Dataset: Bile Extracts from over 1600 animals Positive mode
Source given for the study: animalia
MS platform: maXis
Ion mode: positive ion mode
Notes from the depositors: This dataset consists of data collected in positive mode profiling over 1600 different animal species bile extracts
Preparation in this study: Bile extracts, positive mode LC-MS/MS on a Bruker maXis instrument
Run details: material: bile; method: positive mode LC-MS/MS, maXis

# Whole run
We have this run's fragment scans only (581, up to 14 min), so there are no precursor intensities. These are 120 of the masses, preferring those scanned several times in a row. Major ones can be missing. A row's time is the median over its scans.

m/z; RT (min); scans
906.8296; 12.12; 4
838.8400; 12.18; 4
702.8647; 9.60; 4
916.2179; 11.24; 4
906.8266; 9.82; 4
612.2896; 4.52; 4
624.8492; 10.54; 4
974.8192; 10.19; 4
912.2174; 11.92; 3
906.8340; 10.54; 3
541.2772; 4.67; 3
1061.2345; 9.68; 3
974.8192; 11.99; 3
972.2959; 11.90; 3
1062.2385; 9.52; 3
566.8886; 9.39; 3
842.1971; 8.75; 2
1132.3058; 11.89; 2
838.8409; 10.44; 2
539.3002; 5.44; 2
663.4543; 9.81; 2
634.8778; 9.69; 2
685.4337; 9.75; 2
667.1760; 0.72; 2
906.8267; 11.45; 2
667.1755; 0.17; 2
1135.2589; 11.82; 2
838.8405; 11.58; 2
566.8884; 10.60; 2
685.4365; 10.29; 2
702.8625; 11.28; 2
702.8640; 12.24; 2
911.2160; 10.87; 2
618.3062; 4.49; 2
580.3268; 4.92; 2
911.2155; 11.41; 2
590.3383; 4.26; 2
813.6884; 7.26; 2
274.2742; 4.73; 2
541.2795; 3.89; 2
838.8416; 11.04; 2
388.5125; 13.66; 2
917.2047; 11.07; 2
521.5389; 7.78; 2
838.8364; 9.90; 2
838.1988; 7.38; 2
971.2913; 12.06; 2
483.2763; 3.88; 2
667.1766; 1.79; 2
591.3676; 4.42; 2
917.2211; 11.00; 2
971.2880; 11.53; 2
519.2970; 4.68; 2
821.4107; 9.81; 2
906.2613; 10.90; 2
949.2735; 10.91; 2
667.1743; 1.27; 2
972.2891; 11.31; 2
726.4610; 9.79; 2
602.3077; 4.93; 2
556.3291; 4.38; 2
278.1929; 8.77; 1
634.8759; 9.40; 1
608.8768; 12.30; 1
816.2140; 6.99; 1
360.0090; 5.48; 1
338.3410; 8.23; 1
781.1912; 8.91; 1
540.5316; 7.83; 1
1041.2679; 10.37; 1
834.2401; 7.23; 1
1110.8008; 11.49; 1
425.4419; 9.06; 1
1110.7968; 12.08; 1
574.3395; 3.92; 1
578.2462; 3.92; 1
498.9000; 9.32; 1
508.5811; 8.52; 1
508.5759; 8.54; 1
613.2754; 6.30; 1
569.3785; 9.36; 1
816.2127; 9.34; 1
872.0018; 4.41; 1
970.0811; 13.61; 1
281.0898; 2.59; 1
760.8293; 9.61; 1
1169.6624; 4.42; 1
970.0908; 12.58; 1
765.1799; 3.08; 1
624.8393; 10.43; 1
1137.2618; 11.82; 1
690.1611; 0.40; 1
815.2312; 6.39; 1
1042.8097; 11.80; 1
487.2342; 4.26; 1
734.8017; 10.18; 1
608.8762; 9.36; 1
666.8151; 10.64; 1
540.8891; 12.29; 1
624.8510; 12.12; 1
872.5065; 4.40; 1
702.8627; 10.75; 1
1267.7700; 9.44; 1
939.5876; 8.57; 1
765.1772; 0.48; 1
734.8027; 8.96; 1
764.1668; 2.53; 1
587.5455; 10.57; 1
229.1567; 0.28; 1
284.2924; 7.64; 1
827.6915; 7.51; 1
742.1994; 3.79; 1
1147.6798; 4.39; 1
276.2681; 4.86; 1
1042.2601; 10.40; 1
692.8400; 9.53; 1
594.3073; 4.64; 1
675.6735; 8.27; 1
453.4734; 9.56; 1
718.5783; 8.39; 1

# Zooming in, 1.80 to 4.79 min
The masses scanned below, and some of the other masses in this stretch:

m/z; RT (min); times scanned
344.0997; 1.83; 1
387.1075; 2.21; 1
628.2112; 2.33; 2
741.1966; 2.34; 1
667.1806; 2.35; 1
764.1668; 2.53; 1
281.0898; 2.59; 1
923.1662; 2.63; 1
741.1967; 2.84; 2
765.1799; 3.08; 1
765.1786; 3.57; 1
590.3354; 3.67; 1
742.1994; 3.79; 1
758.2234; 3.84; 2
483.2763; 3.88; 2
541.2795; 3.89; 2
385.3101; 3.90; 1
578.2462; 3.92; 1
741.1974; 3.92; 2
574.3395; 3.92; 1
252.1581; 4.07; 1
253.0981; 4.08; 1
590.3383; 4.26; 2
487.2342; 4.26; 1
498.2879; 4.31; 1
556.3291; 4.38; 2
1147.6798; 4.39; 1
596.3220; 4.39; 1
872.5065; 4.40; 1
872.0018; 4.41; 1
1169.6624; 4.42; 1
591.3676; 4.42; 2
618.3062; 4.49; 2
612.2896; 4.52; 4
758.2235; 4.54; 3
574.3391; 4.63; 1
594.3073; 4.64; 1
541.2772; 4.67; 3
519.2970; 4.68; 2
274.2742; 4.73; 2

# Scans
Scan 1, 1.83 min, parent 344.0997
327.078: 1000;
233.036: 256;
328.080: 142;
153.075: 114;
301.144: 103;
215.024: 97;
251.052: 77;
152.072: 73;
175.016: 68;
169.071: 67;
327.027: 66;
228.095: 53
Likely metal adduct ion.

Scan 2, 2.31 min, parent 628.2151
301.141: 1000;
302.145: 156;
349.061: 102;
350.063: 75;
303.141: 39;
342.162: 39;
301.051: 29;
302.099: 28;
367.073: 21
Tentative formulas, best first: C35H34NO10+ 0.16.

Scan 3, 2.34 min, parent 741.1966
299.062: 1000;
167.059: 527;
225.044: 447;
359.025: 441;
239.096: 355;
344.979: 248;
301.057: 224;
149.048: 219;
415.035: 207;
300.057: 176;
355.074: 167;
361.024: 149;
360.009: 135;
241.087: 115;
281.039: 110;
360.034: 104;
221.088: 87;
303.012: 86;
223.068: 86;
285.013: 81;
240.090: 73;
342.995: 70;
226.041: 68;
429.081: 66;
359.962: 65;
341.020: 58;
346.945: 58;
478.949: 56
Likely siloxane background ion.

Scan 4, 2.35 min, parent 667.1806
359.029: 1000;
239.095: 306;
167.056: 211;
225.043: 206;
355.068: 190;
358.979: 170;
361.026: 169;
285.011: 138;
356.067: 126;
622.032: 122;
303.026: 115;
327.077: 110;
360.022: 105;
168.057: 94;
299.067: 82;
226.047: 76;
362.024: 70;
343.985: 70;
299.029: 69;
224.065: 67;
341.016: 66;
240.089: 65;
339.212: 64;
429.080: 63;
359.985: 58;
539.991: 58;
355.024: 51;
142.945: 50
Likely siloxane background ion.

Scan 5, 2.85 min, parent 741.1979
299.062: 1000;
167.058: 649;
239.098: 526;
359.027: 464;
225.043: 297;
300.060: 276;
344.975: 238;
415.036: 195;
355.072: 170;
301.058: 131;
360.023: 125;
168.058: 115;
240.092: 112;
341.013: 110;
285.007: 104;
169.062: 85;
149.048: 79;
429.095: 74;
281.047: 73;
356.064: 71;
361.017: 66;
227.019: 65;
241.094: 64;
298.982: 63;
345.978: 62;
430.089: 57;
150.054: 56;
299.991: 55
Likely siloxane background ion.

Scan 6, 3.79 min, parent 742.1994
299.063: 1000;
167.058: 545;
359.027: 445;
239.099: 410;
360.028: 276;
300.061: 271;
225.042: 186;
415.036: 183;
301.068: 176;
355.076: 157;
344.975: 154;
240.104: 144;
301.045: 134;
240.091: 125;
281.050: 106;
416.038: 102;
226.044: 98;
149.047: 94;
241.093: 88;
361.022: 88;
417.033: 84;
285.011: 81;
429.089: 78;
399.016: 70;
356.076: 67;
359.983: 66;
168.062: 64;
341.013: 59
Tentative formulas, best first: C35H36NO17+ 0.08.

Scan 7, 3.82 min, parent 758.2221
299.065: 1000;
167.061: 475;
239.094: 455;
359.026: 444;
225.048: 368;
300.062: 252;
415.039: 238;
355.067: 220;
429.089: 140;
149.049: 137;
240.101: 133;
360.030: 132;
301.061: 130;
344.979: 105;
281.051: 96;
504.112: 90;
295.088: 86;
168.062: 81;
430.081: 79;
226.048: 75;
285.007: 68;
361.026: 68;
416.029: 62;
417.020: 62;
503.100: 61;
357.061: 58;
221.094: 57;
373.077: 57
Likely siloxane background ion.

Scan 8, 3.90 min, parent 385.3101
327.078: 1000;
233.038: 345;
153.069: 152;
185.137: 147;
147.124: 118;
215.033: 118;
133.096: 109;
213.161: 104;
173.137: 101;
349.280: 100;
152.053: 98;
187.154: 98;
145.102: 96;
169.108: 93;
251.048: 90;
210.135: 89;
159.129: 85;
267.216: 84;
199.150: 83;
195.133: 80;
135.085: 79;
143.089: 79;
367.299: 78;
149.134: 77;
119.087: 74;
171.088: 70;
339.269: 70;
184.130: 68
Small ions: 147.124 C5H15N4O+, 145.102 C11H13+, 133.096 C5H13N2O2+.

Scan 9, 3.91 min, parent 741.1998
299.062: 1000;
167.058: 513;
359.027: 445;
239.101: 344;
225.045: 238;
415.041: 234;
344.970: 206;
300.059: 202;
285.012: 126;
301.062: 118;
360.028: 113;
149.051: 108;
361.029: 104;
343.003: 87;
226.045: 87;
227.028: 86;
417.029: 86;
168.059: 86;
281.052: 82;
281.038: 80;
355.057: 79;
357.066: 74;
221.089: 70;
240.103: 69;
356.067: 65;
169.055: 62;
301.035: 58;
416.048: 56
Likely siloxane background ion.

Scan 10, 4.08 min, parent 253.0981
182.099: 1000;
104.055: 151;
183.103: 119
Best ion formula, uncertain: C15H13N2O2+. Much of the strong signal is not assigned to this ion.

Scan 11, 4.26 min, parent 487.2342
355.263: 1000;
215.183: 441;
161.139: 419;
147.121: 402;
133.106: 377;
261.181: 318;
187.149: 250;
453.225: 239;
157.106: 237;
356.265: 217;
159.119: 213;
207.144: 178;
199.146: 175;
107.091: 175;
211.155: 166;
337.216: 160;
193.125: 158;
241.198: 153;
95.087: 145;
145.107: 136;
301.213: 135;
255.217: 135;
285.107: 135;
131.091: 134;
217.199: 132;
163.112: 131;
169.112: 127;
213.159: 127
Best ion formula, uncertain: C24H39O8S+. This scan alone may not settle the call.
Structure candidates for C24H38O8S [M+H]+, most likely first: CC(CCC(=O)O)C1CCC2C3C(OS(=O)(=O)O)CC4CC(=O)CCC4(C)C3CC(O)C12C, p=25%; not listed, p=75%
Peak assignments: m/z 133.106 C7H17S+; m/z 147.121 C8H19S+; m/z 159.119 C9H19S+; m/z 163.112 C11H15O+; m/z 193.125 C9H21O2S+; m/z 199.146 C15H19+; m/z 215.183 C13H27S+; m/z 217.199 C13H29S+; m/z 241.198 C15H29S+; m/z 301.213 C20H29O2+; m/z 355.263 C21H39O2S+

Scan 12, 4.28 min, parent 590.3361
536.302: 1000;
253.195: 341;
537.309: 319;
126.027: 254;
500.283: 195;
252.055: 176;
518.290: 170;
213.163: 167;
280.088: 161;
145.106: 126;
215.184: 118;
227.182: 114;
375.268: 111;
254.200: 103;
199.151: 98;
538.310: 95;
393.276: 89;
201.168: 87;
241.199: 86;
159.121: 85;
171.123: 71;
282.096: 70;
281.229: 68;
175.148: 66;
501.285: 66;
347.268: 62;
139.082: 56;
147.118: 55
C29H52NO9S+; most likely C29H51NO9S as [M+H]+. No structure assigned.
Peak assignments: m/z 147.118 C11H15+; m/z 159.121 C9H19S+; m/z 175.148 C13H19+; m/z 199.151 C12H23S+; m/z 201.168 C12H25S+; m/z 213.163 C16H21+; m/z 215.184 C13H27S+; m/z 227.182 C14H27S+; m/z 241.199 C15H29S+; m/z 252.055 C8H14NO6S+; m/z 253.195 C19H25+; m/z 281.229 C18H33S+; m/z 393.276 C27H37O2+; m/z 518.290 C29H44NO5S+; m/z 536.302 C29H46NO6S+; m/z 537.309 C26H49O9S+

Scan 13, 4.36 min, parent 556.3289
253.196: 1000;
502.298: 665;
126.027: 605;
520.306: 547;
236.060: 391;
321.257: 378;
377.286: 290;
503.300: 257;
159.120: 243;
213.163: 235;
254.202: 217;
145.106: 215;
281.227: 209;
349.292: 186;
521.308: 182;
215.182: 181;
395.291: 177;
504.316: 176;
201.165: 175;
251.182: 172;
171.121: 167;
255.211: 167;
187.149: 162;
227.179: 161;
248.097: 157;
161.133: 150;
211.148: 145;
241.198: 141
The ion is C29H50NO7S+.
Peak assignments: m/z 159.120 C9H19S+; m/z 161.133 C12H17+; m/z 171.121 C10H19S+; m/z 187.149 C14H19+; m/z 201.165 C15H21+; m/z 211.148 C16H19+; m/z 213.163 C16H21+; m/z 215.182 C13H27S+; m/z 227.179 C17H23+; m/z 236.060 C8H14NO5S+; m/z 241.198 C15H29S+; m/z 248.097 C10H18NO4S+; m/z 251.182 C16H27S+; m/z 255.211 C19H27+; m/z 281.227 C21H29+; m/z 395.291 C27H39O2+; m/z 502.298 C29H44NO4S+; m/z 520.306 C29H46NO5S+

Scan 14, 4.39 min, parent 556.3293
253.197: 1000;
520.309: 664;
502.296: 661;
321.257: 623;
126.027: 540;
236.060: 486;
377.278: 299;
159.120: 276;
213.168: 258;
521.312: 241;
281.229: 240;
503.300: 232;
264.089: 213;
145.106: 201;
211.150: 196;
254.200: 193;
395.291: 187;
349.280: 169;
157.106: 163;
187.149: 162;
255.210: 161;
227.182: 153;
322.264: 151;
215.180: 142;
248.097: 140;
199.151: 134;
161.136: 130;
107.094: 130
The ion is C29H50NO7S+.
Peak assignments: m/z 145.106 C8H17S+; m/z 159.120 C9H19S+; m/z 161.136 C9H21S+; m/z 187.149 C14H19+; m/z 199.151 C12H23S+; m/z 211.150 C13H23S+; m/z 213.168 C13H25S+; m/z 215.180 C16H23+; m/z 227.182 C14H27S+; m/z 236.060 C8H14NO5S+; m/z 248.097 C10H18NO4S+; m/z 255.210 C19H27+; m/z 264.089 C10H18NO5S+; m/z 281.229 C18H33S+; m/z 395.291 C27H39O2+; m/z 502.296 C29H44NO4S+; m/z 520.309 C29H46NO5S+

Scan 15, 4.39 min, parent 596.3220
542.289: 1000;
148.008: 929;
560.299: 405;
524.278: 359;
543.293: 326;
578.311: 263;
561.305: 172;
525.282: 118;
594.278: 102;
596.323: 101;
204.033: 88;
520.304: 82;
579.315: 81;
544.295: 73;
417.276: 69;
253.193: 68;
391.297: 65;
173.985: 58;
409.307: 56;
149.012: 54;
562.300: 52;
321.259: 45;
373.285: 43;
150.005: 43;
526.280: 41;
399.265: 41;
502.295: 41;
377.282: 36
C29H51NO8S, [M+Na]+, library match (level 2). SMILES CC(CCC(O)C(C)C(=O)NCCS(=O)(=O)O)C1CCC2C3C(O)CC4CC(O)CCC4(C)C3CC(O)C12C.
Peak assignments: m/z 173.985 C5H4NO4S+; m/z 204.033 C7H10NO4S+; m/z 578.311 C29H49NNaO7S+; m/z 596.323 precursor

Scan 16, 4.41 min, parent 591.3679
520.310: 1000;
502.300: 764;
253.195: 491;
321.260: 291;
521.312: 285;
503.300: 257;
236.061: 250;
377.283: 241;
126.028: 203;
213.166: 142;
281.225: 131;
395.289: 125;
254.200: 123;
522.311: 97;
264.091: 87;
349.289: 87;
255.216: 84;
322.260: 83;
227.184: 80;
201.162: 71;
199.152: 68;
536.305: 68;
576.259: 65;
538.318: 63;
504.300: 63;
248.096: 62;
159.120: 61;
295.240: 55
Comes out with scan 15, and the two masses fit one molecule, C29H51NO8S, as [M+Na]+ there and [M+NH4]+ here. Tentatively CC(CCC(O)C(C)C(=O)NCCS(=O)(=O)O)C1CCC2C3C(O)CC4CC(O)CCC4(C)C3CC(O)C12C (C29H51NO8S, [M+NH4]+).
Structure candidates for C29H51NO8S [M+NH4]+, most likely first: CC(CCC(O)C(C)C(=O)NCCS(=O)(=O)O)C1CCC2C3C(O)CC4CC(O)CCC4(C)C3CC(O)C12C, p=57%; not listed, p=43%
Peak assignments: m/z 159.120 C9H19S+; m/z 199.152 C12H23S+; m/z 201.162 C15H21+; m/z 213.166 C13H25S+; m/z 227.184 C14H27S+; m/z 248.096 C10H18NO4S+; m/z 253.195 C19H25+; m/z 255.216 C16H31S+; m/z 264.091 C10H18NO5S+; m/z 281.225 C21H29+; m/z 322.260 C16H36NO5+; m/z 502.300 C29H44NO4S+; m/z 503.300 C26H47O7S+; m/z 504.300 C25H46NO7S+; m/z 520.310 C29H46NO5S+; m/z 522.311 C25H48NO8S+; m/z 538.318 C29H48NO6S+

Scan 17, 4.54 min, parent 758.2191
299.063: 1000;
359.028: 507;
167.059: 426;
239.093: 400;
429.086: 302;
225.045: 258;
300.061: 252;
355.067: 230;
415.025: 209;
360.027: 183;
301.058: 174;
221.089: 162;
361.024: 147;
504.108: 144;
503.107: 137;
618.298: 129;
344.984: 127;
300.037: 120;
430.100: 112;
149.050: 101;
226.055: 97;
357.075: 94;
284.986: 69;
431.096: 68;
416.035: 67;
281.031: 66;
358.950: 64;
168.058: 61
Likely siloxane background ion. This scan alone may not settle the call.

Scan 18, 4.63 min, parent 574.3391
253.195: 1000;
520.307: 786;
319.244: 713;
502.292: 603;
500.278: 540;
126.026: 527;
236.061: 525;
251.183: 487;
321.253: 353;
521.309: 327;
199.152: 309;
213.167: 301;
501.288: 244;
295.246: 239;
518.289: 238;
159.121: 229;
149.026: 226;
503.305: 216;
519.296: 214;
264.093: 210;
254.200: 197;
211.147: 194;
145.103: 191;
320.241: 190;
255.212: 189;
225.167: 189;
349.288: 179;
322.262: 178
C29H51NO8S, [M+H]+: CC(CCC(O)C(C)C(=O)NCCS(=O)(=O)O)C1CCC2C3C(O)CC4CC(O)CCC4(C)C3CC(O)C12C or an isomer (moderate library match).
Peak assignments: m/z 159.121 C9H19S+; m/z 199.152 C12H23S+; m/z 211.147 C16H19+; m/z 213.167 C13H25S+; m/z 225.167 C14H25S+; m/z 253.195 C19H25+; m/z 295.246 C19H35S+; m/z 349.288 C26H37+; m/z 503.305 C26H47O7S+; m/z 520.307 C29H46NO5S+

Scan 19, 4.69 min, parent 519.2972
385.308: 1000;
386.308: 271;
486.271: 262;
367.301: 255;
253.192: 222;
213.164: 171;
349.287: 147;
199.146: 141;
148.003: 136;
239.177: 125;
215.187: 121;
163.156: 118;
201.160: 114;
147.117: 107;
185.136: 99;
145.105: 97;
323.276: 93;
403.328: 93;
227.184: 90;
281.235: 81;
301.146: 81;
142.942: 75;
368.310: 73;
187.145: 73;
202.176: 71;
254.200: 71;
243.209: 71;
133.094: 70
The ion is C26H47O8S+. Much of the strong signal is not assigned to this ion.

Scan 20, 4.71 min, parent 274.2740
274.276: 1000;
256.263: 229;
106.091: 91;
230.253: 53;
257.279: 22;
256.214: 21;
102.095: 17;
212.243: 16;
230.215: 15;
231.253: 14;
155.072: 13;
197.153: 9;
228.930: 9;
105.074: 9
The ion is C16H36NO2+. This scan alone may not settle the call.
Structure candidates, most likely first: Palmitic acid, CCCCCCCCCCCCCCCC(=O)O as [M+NH4]+, p=20%; Lauryldiethanolamine, CCCCCCCCCCCCN(CCO)CCO as [M+H]+, p=4%; not listed, p=76%
Peak assignments: m/z 256.263 C16H34NO+; m/z 274.276 precursor

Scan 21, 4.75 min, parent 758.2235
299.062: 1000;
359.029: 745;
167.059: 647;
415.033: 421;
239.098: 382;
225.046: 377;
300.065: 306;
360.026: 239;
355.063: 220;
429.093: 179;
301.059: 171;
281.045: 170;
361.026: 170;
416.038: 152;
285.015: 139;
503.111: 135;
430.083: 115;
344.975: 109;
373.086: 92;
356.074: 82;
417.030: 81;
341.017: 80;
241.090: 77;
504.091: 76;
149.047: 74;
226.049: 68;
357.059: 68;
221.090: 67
Likely siloxane background ion.

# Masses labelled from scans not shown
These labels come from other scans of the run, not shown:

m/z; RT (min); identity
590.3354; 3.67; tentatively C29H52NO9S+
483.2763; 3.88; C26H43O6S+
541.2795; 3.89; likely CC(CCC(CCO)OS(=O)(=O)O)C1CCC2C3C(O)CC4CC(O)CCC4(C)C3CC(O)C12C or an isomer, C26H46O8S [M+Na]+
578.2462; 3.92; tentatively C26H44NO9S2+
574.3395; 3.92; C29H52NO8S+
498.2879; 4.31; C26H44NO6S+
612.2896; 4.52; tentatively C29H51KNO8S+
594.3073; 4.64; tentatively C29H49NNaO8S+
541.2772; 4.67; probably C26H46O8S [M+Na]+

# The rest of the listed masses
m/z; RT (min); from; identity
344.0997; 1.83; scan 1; probably a metal adduct ion
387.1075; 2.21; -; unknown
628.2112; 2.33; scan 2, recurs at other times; unknown (perhaps background, or a peak's tail)
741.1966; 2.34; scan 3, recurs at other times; probably a siloxane background ion (perhaps background, or a peak's tail)
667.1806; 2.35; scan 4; probably a siloxane background ion
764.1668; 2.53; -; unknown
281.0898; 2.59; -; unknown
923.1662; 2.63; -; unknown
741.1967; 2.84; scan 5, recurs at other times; probably a siloxane background ion (perhaps background, or a peak's tail)
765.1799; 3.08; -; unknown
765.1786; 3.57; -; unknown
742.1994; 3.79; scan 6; unknown
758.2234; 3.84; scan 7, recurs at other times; probably a siloxane background ion (perhaps background, or a peak's tail)
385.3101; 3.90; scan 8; unknown
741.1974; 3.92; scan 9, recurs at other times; probably a siloxane background ion (perhaps background, or a peak's tail)
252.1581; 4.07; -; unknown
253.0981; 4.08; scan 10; tentatively C15H13N2O2+ (the spectrum may be mixed)
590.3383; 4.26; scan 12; probably C29H51NO9S [M+H]+
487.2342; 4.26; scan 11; tentatively C24H39O8S+
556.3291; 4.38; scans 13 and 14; C29H50NO7S+
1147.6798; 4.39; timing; probably [2M+H]+ of the molecule that gives 596.3220 (C29H51NO8S)
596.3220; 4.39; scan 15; putatively CC(CCC(O)C(C)C(=O)NCCS(=O)(=O)O)C1CCC2C3C(O)CC4CC(O)CCC4(C)C3CC(O)C12C, C29H51NO8S [M+Na]+
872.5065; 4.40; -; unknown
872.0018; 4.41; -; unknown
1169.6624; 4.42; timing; probably [2M+Na]+ of the molecule that gives 596.3220 (C29H51NO8S)
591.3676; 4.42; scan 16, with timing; probably [M+NH4]+ of the molecule that gives 596.3220 (C29H51NO8S)
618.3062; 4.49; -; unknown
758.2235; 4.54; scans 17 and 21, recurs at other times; probably a siloxane background ion (perhaps background, or a peak's tail)
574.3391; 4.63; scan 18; tentatively CC(CCC(O)C(C)C(=O)NCCS(=O)(=O)O)C1CCC2C3C(O)CC4CC(O)CCC4(C)C3CC(O)C12C or an isomer, C29H51NO8S [M+H]+
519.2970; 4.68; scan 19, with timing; probably [M+H]+ of the molecule that gives 541.2772 (C26H46O8S)
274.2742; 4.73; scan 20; probably C16H36NO2+

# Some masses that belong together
- At 4.39 min, 4 masses probably come from one molecule, putatively CC(CCC(O)C(C)C(=O)NCCS(=O)(=O)O)C1CCC2C3C(O)CC4CC(O)CCC4(C)C3CC(O)C12C (C29H51NO8S): 596.3220 [M+Na]+, 591.3676 [M+NH4]+, 1147.6798 [2M+H]+ and 1169.6624 [2M+Na]+.
- At 4.67 min, 2 masses probably come from one molecule, C26H46O8S: 541.2772 [M+Na]+ and 519.2970 [M+H]+.